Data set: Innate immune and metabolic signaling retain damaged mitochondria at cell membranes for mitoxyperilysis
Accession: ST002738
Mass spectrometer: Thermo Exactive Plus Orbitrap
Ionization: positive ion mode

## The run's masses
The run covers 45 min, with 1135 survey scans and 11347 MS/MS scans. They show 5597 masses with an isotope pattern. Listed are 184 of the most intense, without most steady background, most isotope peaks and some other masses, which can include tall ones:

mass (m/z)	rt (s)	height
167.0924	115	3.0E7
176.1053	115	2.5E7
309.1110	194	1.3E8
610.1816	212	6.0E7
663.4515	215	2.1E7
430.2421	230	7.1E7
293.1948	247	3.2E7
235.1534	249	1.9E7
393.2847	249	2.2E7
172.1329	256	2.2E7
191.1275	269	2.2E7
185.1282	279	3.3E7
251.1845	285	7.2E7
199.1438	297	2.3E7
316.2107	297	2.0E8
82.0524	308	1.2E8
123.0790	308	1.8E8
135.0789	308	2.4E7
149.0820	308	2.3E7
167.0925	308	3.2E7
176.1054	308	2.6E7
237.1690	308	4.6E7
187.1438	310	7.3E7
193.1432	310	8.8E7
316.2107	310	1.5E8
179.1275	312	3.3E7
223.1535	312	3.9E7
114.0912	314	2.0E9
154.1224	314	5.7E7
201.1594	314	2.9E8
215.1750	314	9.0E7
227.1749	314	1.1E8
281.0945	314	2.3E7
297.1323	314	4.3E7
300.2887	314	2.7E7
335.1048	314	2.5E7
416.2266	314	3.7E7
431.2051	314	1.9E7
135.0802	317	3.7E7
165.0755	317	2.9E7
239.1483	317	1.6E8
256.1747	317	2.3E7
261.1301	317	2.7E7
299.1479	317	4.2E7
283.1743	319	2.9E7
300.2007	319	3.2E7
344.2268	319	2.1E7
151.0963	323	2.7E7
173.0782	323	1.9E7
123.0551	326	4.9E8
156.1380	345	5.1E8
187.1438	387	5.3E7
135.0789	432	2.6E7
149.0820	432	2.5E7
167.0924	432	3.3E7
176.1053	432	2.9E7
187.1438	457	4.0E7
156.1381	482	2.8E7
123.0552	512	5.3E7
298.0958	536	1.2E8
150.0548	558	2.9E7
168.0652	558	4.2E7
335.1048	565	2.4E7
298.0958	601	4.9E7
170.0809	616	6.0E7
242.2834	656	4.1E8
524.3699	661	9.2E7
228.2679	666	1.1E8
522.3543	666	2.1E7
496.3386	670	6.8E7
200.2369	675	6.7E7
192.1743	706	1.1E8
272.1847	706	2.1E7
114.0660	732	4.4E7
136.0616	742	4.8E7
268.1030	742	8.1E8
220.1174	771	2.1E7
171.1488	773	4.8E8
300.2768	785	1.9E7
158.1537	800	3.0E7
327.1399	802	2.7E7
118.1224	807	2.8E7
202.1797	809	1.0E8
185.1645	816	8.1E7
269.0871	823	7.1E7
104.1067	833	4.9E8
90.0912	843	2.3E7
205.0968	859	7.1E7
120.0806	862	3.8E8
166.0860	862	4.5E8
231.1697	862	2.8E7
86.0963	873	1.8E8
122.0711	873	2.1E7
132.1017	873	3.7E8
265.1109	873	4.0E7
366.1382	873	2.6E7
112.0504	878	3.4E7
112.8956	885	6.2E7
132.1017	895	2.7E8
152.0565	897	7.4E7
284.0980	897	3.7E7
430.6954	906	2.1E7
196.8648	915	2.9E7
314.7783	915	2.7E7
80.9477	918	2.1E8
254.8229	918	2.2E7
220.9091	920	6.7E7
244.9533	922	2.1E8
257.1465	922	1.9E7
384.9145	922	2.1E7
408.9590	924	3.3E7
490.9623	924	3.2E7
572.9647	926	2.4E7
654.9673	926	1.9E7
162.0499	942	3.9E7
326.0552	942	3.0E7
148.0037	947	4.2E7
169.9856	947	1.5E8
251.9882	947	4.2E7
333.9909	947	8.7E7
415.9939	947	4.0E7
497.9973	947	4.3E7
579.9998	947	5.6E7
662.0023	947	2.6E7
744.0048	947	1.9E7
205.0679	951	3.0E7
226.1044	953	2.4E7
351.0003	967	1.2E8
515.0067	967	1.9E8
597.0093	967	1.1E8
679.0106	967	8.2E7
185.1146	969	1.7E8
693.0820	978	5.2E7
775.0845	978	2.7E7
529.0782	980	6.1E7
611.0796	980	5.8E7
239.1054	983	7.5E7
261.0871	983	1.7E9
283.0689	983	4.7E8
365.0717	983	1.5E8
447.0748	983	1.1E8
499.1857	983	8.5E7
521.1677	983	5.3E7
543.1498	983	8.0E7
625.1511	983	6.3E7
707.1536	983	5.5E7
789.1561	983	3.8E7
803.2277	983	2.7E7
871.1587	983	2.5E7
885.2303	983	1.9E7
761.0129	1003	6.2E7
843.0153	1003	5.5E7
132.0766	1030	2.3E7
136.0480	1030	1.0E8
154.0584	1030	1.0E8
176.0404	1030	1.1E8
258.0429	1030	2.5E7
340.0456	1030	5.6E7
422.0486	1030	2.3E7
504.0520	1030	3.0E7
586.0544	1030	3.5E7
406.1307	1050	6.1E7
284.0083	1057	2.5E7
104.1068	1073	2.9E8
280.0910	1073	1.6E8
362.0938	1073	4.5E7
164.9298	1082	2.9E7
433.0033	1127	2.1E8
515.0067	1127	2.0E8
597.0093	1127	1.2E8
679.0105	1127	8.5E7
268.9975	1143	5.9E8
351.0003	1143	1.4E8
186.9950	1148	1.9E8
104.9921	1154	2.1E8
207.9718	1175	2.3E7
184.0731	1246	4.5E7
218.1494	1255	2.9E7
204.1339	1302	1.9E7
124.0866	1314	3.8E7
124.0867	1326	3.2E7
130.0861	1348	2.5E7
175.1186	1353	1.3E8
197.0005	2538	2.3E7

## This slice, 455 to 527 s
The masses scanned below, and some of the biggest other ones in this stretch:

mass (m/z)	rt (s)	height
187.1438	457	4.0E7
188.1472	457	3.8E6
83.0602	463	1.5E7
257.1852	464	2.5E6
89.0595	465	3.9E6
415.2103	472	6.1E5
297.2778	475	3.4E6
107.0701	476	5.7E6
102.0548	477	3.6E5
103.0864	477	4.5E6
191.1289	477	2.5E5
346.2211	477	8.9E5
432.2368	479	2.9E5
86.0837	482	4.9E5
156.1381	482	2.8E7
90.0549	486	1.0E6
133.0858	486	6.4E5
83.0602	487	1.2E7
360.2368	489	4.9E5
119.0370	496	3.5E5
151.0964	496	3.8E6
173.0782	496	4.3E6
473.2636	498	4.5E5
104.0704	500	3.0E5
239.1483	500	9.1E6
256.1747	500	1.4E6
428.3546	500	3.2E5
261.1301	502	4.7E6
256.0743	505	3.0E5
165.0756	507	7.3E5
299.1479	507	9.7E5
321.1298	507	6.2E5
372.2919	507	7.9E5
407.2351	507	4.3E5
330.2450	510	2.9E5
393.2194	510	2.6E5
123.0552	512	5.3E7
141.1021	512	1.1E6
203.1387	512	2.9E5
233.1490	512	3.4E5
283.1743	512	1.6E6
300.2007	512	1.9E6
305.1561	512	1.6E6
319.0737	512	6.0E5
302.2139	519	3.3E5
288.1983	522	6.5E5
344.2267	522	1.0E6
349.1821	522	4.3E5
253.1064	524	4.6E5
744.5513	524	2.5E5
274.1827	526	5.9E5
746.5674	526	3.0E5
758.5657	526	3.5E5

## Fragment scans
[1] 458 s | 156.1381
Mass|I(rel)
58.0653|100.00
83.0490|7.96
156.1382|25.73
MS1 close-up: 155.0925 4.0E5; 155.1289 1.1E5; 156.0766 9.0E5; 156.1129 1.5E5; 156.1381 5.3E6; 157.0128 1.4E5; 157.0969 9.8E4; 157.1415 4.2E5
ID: Likely Triacetonamine, CC1(C)CC(=O)CC(C)(C)N1 (C9H17NO, [M+H]+).
Ranked candidates for C9H17NO [M+H]+: 86% Triacetonamine, CC1(C)CC(=O)CC(C)(C)N1; 14% other
Assigned peaks: 58.0653 C3H8N+ (C6H10O lost); 83.0490 C5H7O+ (C4H11N lost); 156.1382 C9H18NO+ precursor

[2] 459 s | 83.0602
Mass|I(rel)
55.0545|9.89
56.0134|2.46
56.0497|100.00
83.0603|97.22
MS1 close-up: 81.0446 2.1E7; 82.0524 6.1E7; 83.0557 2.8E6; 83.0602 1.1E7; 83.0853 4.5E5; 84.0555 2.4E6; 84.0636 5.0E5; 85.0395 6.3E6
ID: Ion C4H7N2+, likely [M+H]+ of C4H6N2; structure open. Class: Azoles.
Ranked candidates for C4H6N2 [M+H]+: 20% Fomepizole, Cc1cn[nH]c1; 7% 4-methylimidazole, Cc1cnc[nH]1; 73% other
Assigned peaks: 56.0497 C3H6N+ (HCN lost); 83.0603 C4H7N2+ precursor

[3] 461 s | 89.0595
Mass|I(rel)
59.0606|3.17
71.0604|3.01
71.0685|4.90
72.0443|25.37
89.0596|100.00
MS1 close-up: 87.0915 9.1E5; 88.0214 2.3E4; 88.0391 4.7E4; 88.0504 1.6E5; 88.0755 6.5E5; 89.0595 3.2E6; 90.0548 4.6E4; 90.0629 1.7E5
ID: Best ion formula, uncertain: C4H9O2+.

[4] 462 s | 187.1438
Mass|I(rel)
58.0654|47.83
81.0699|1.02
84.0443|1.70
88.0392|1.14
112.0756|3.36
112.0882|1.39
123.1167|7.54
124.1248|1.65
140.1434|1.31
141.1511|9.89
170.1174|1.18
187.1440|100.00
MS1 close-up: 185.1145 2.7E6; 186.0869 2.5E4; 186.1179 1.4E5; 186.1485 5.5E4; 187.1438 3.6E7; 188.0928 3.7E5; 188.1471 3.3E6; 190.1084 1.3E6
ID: [M+H]+ of C9H18N2O2; best candidate, uncertain: 2,2,6,6-tetramethyl-4-nitropiperidine, CC1(C)CC([N+](=O)[O-])CC(C)(C)N1.
Ranked candidates for C9H18N2O2 [M+H]+: 62% 2,2,6,6-tetramethyl-4-nitropiperidine, CC1(C)CC([N+](=O)[O-])CC(C)(C)N1; 38% other
Assigned peaks: 58.0654 C3H8N+ (C6H11NO2 lost); 112.0756 C6H10NO+ (C3H9NO lost); 187.1440 C9H19N2O2+ precursor

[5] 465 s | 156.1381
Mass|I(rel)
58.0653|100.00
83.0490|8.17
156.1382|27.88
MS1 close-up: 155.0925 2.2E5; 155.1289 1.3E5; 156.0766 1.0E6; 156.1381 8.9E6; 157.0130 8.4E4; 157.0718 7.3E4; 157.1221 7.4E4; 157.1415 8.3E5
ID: Likely Triacetonamine, CC1(C)CC(=O)CC(C)(C)N1 (C9H17NO, [M+H]+).
Ranked candidates for C9H17NO [M+H]+: 86% Triacetonamine, CC1(C)CC(=O)CC(C)(C)N1; 14% other
Assigned peaks: 58.0653 C3H8N+ (C6H10O lost); 83.0490 C5H7O+ (C4H11N lost); 156.1382 C9H18NO+ precursor

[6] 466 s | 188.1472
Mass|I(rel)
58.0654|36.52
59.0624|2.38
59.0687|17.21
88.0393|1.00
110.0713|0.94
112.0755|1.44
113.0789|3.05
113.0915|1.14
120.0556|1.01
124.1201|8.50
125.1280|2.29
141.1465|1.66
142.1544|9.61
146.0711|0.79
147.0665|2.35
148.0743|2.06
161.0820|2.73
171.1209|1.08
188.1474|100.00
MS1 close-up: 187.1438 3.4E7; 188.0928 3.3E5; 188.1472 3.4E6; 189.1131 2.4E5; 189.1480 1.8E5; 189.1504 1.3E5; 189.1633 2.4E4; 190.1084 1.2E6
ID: [M+H]+ of C9H18N2O2; best candidate, uncertain: 2,2,6,6-tetramethyl-4-nitropiperidine, CC1(C)CC([N+](=O)[O-])CC(C)(C)N1. What was isolated is the M+1 isotope of that ion.

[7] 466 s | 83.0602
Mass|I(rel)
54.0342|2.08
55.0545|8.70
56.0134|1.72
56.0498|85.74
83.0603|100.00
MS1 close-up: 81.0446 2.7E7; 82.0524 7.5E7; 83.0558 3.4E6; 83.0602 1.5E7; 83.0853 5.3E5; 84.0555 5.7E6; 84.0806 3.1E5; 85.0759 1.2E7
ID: Ion C4H7N2+, likely [M+H]+ of C4H6N2; structure open.
Ranked candidates for C4H6N2 [M+H]+: 20% Fomepizole, Cc1cn[nH]c1; 7% 4-methylimidazole, Cc1cnc[nH]1; 73% other
Assigned peaks: 56.0498 C3H6N+ (HCN lost); 83.0603 C4H7N2+ precursor

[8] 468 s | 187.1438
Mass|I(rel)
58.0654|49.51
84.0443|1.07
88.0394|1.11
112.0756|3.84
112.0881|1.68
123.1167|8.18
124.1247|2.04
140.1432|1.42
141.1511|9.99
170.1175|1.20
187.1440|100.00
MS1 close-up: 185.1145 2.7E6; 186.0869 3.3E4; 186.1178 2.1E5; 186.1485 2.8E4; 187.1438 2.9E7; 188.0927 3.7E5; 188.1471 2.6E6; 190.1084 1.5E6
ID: [M+H]+ of C9H18N2O2; best candidate, uncertain: 2,2,6,6-tetramethyl-4-nitropiperidine, CC1(C)CC([N+](=O)[O-])CC(C)(C)N1.
Ranked candidates for C9H18N2O2 [M+H]+: 62% 2,2,6,6-tetramethyl-4-nitropiperidine, CC1(C)CC([N+](=O)[O-])CC(C)(C)N1; 38% other
Assigned peaks: 58.0654 C3H8N+ (C6H11NO2 lost); 112.0756 C6H10NO+ (C3H9NO lost); 187.1440 C9H19N2O2+ precursor

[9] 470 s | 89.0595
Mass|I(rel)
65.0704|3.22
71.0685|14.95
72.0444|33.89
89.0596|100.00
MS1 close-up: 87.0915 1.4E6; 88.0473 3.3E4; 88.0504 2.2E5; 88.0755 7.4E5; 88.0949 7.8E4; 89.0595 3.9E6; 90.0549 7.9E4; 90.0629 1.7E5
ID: Best ion formula, uncertain: C4H9O2+. Another ion of the same compound would help confirm this.

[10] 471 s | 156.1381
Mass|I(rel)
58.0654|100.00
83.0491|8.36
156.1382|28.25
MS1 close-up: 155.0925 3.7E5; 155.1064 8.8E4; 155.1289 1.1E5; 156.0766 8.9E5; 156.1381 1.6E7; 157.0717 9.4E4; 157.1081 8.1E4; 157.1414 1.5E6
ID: Likely Triacetonamine, CC1(C)CC(=O)CC(C)(C)N1 (C9H17NO, [M+H]+).
Ranked candidates for C9H17NO [M+H]+: 86% Triacetonamine, CC1(C)CC(=O)CC(C)(C)N1; 14% other
Assigned peaks: 58.0654 C3H8N+ (C6H10O lost); 83.0491 C5H7O+ (C4H11N lost); 156.1382 C9H18NO+ precursor

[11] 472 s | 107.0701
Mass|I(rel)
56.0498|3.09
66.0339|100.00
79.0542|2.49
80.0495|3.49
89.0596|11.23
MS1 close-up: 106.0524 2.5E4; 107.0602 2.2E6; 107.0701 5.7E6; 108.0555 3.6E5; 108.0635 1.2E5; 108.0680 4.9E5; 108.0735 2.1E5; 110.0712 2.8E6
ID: Composition C4H11O3+; not identified further. Much of the strong signal is not assigned to this ion.

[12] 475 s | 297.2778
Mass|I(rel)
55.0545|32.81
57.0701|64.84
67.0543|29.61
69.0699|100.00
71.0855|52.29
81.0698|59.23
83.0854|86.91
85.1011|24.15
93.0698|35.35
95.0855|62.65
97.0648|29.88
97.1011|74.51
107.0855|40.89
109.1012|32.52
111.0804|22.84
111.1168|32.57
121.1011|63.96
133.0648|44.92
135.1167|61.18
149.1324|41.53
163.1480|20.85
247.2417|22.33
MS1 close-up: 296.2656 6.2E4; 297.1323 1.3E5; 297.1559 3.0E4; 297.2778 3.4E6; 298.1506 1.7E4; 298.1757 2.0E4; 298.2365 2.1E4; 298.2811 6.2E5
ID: A weak lead: FA 18:1 methyl ester, C19H36O2, [M+H]+.
Assigned peaks: 55.0545 C4H7+; 57.0701 C4H9+; 67.0543 C5H7+; 69.0699 C5H9+; 71.0855 C5H11+; 81.0698 C6H9+; 83.0854 C6H11+; 85.1011 C6H13+; 93.0698 C7H9+; 95.0855 C7H11+; 97.0648 C6H9O+; 97.1011 C7H13+; 107.0855 C8H11+; 109.1012 C8H13+ (C11H24O2 lost); 111.0804 C7H11O+ (C12H26O lost); 111.1168 C8H15+ (C11H22O2 lost); 121.1011 C9H13+; 135.1167 C10H15+; 149.1324 C11H17+; 163.1480 C12H19+; 247.2417 C18H31+

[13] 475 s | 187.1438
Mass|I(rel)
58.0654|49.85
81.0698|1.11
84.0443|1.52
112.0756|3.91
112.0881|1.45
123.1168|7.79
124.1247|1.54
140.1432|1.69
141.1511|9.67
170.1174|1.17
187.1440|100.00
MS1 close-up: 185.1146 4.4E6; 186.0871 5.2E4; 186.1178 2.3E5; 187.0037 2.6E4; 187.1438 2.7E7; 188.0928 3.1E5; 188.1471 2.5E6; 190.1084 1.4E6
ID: [M+H]+ of C9H18N2O2; best candidate, uncertain: 2,2,6,6-tetramethyl-4-nitropiperidine, CC1(C)CC([N+](=O)[O-])CC(C)(C)N1.
Ranked candidates for C9H18N2O2 [M+H]+: 62% 2,2,6,6-tetramethyl-4-nitropiperidine, CC1(C)CC([N+](=O)[O-])CC(C)(C)N1; 38% other
Assigned peaks: 58.0654 C3H8N+ (C6H11NO2 lost); 112.0756 C6H10NO+ (C3H9NO lost); 187.1440 C9H19N2O2+ precursor

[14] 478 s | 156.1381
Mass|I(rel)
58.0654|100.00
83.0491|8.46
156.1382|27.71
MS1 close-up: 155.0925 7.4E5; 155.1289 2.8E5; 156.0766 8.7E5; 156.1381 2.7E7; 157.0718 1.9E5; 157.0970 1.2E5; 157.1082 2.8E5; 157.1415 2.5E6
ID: Likely Triacetonamine, CC1(C)CC(=O)CC(C)(C)N1 (C9H17NO, [M+H]+).
Ranked candidates for C9H17NO [M+H]+: 86% Triacetonamine, CC1(C)CC(=O)CC(C)(C)N1; 14% other
Assigned peaks: 58.0654 C3H8N+ (C6H10O lost); 83.0491 C5H7O+ (C4H11N lost); 156.1382 C9H18NO+ precursor

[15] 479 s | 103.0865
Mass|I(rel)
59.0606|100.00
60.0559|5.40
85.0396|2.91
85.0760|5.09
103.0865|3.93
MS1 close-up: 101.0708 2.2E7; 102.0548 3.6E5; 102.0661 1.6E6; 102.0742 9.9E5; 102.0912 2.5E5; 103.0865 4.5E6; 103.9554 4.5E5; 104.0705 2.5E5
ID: Ion C4H11N2O+, likely [M+H]+ of C4H10N2O; structure open.
Assigned peaks: 59.0606 C2H7N2+ (C2H4O lost); 85.0760 C4H9N2+ (H2O lost); 103.0865 C4H11N2O+ precursor

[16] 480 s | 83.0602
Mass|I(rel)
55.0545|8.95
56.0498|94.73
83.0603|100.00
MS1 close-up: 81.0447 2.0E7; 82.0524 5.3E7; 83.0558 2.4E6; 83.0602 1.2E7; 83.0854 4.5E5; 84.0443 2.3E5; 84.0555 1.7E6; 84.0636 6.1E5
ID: Ion C4H7N2+, likely [M+H]+ of C4H6N2; structure open.
Ranked candidates for C4H6N2 [M+H]+: 20% Fomepizole, Cc1cn[nH]c1; 7% 4-methylimidazole, Cc1cnc[nH]1; 73% other
Assigned peaks: 56.0498 C3H6N+ (HCN lost); 83.0603 C4H7N2+ precursor

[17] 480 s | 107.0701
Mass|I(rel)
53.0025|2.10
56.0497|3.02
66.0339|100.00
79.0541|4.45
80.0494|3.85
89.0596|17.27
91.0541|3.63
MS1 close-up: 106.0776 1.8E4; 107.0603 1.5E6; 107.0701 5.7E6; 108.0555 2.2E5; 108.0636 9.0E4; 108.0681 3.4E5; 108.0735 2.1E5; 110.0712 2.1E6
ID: Composition C4H11O3+; not identified further. Much of the strong signal is not assigned to this ion.

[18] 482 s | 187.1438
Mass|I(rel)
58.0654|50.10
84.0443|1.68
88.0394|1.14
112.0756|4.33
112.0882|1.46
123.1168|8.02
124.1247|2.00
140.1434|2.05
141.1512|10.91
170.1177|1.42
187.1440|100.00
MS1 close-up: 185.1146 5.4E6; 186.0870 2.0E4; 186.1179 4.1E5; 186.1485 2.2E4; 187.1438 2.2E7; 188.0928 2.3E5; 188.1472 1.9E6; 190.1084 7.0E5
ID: [M+H]+ of C9H18N2O2; best candidate, uncertain: 2,2,6,6-tetramethyl-4-nitropiperidine, CC1(C)CC([N+](=O)[O-])CC(C)(C)N1.
Ranked candidates for C9H18N2O2 [M+H]+: 62% 2,2,6,6-tetramethyl-4-nitropiperidine, CC1(C)CC([N+](=O)[O-])CC(C)(C)N1; 38% other
Assigned peaks: 58.0654 C3H8N+ (C6H11NO2 lost); 112.0756 C6H10NO+ (C3H9NO lost); 187.1440 C9H19N2O2+ precursor

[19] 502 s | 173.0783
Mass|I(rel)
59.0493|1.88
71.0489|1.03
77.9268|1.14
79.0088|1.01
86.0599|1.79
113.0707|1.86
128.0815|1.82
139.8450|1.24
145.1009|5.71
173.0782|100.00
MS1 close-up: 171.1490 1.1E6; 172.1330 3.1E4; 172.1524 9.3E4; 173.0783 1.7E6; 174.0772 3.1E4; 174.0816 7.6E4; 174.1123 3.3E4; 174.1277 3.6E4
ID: Fragments with one fitting formula: 128.0815 C5H10N3O+, 113.0707 C5H9N2O+, 59.0493 C3H7O+.

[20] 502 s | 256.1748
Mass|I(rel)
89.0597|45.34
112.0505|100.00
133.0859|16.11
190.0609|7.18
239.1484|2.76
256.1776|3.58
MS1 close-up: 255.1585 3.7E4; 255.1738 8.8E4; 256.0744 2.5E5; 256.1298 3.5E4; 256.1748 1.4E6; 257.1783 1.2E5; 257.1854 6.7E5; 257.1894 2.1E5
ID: Composition C10H26NO6+; not identified further. A better scan would help confirm this.

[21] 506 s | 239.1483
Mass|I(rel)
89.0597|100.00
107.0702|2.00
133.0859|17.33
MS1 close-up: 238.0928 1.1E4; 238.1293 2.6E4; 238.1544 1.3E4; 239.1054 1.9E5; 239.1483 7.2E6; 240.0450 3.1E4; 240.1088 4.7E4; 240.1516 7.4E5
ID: Appears at about the same time as scan 20, and the two masses fit one molecule, C10H22O6, as [M+NH4]+ there and [M+H]+ here. Likely pentaethylene glycol, OCCOCCOCCOCCOCCO (C10H22O6, [M+H]+). Class: Organooxygen compounds.
Ranked candidates for C10H22O6 [M+H]+: 89% pentaethylene glycol, OCCOCCOCCOCCOCCO; 11% other
Assigned peaks: 89.0597 C4H9O2+ (piece *CCOCCO); 133.0859 C6H13O3+ (piece *CCOCCOCCO)

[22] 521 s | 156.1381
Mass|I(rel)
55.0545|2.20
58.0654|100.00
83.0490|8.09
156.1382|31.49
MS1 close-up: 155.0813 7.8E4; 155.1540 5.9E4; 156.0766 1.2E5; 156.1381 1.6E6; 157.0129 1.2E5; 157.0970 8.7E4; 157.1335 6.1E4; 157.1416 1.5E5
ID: Likely Triacetonamine, CC1(C)CC(=O)CC(C)(C)N1 (C9H17NO, [M+H]+).
Ranked candidates for C9H17NO [M+H]+: 86% Triacetonamine, CC1(C)CC(=O)CC(C)(C)N1; 14% other
Assigned peaks: 58.0654 C3H8N+ (C6H10O lost); 83.0490 C5H7O+ (C4H11N lost); 156.1382 C9H18NO+ precursor

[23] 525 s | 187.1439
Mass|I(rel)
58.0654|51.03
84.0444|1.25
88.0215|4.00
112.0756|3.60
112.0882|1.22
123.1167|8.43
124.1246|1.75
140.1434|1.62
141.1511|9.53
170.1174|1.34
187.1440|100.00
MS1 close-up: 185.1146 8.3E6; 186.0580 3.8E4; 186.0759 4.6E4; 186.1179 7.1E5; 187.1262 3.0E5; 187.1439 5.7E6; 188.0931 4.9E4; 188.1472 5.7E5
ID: [M+H]+ of C9H18N2O2; best candidate, uncertain: 2,2,6,6-tetramethyl-4-nitropiperidine, CC1(C)CC([N+](=O)[O-])CC(C)(C)N1.
Ranked candidates for C9H18N2O2 [M+H]+: 62% 2,2,6,6-tetramethyl-4-nitropiperidine, CC1(C)CC([N+](=O)[O-])CC(C)(C)N1; 38% other
Assigned peaks: 58.0654 C3H8N+ (C6H11NO2 lost); 112.0756 C6H10NO+ (C3H9NO lost); 187.1440 C9H19N2O2+ precursor

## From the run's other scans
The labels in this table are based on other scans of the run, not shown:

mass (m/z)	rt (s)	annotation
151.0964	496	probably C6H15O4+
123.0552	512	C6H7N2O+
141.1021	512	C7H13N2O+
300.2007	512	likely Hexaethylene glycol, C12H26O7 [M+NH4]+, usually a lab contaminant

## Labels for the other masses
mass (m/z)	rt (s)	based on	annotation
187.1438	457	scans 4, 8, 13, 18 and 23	tentatively 2,2,6,6-tetramethyl-4-nitropiperidine, C9H18N2O2 [M+H]+, usually a lab contaminant
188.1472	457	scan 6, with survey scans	probably an isotope peak of 187.1438
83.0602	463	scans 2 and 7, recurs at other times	probably C4H6N2 [M+H]+ (perhaps background, or a peak's tail)
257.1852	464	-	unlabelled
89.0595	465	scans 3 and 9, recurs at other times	tentatively C4H9O2+ (perhaps background, or a peak's tail)
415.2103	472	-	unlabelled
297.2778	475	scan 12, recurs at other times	tentatively FA 18:1 methyl ester, C19H36O2 [M+H]+ (perhaps background, or a peak's tail)
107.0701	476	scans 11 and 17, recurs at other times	probably C4H11O3+ (the spectrum may be mixed) (perhaps background, or a peak's tail)
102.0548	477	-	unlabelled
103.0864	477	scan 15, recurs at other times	probably C4H10N2O [M+H]+ (perhaps background, or a peak's tail)
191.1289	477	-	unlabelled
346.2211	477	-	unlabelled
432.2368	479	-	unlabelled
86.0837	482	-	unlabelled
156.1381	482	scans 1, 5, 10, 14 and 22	likely Triacetonamine, C9H17NO [M+H]+, usually a lab contaminant
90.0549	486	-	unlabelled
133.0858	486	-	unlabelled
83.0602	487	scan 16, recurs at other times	probably C4H6N2 [M+H]+ (perhaps background, or a peak's tail)
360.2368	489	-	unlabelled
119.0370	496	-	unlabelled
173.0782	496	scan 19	unlabelled
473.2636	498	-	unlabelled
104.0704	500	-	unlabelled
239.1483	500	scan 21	likely pentaethylene glycol, C10H22O6 [M+H]+, usually a lab contaminant
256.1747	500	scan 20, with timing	probably [M+NH4]+ of the molecule that gives 239.1483 (likely pentaethylene glycol), usually a lab contaminant
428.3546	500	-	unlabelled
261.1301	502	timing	probably [M+Na]+ of the molecule that gives 239.1483 (likely pentaethylene glycol), usually a lab contaminant
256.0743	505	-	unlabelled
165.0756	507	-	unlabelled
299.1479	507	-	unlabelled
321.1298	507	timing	probably [M+K]+ of the molecule that gives 300.2007 (likely Hexaethylene glycol), usually a lab contaminant
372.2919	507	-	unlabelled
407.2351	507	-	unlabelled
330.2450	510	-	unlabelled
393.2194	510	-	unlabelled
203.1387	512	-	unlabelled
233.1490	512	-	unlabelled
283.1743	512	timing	probably [M+H]+ of the molecule that gives 300.2007 (likely Hexaethylene glycol), usually a lab contaminant
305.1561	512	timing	probably [M+Na]+ of the molecule that gives 300.2007 (likely Hexaethylene glycol), usually a lab contaminant
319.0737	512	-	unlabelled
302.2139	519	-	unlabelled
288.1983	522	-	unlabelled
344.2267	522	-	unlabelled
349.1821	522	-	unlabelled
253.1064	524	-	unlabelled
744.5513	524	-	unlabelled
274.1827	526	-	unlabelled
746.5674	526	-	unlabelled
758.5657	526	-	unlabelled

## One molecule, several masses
- At 500 s, 3 masses probably come from one molecule, likely pentaethylene glycol (C10H22O6), usually a lab contaminant: 239.1483 [M+H]+, 261.1301 [M+Na]+ and 256.1747 [M+NH4]+.
- At 512 s, 4 masses probably come from one molecule, likely Hexaethylene glycol (C12H26O7), usually a lab contaminant: 300.2007 [M+NH4]+, 283.1743 [M+H]+, 305.1561 [M+Na]+ and 321.1298 [M+K]+.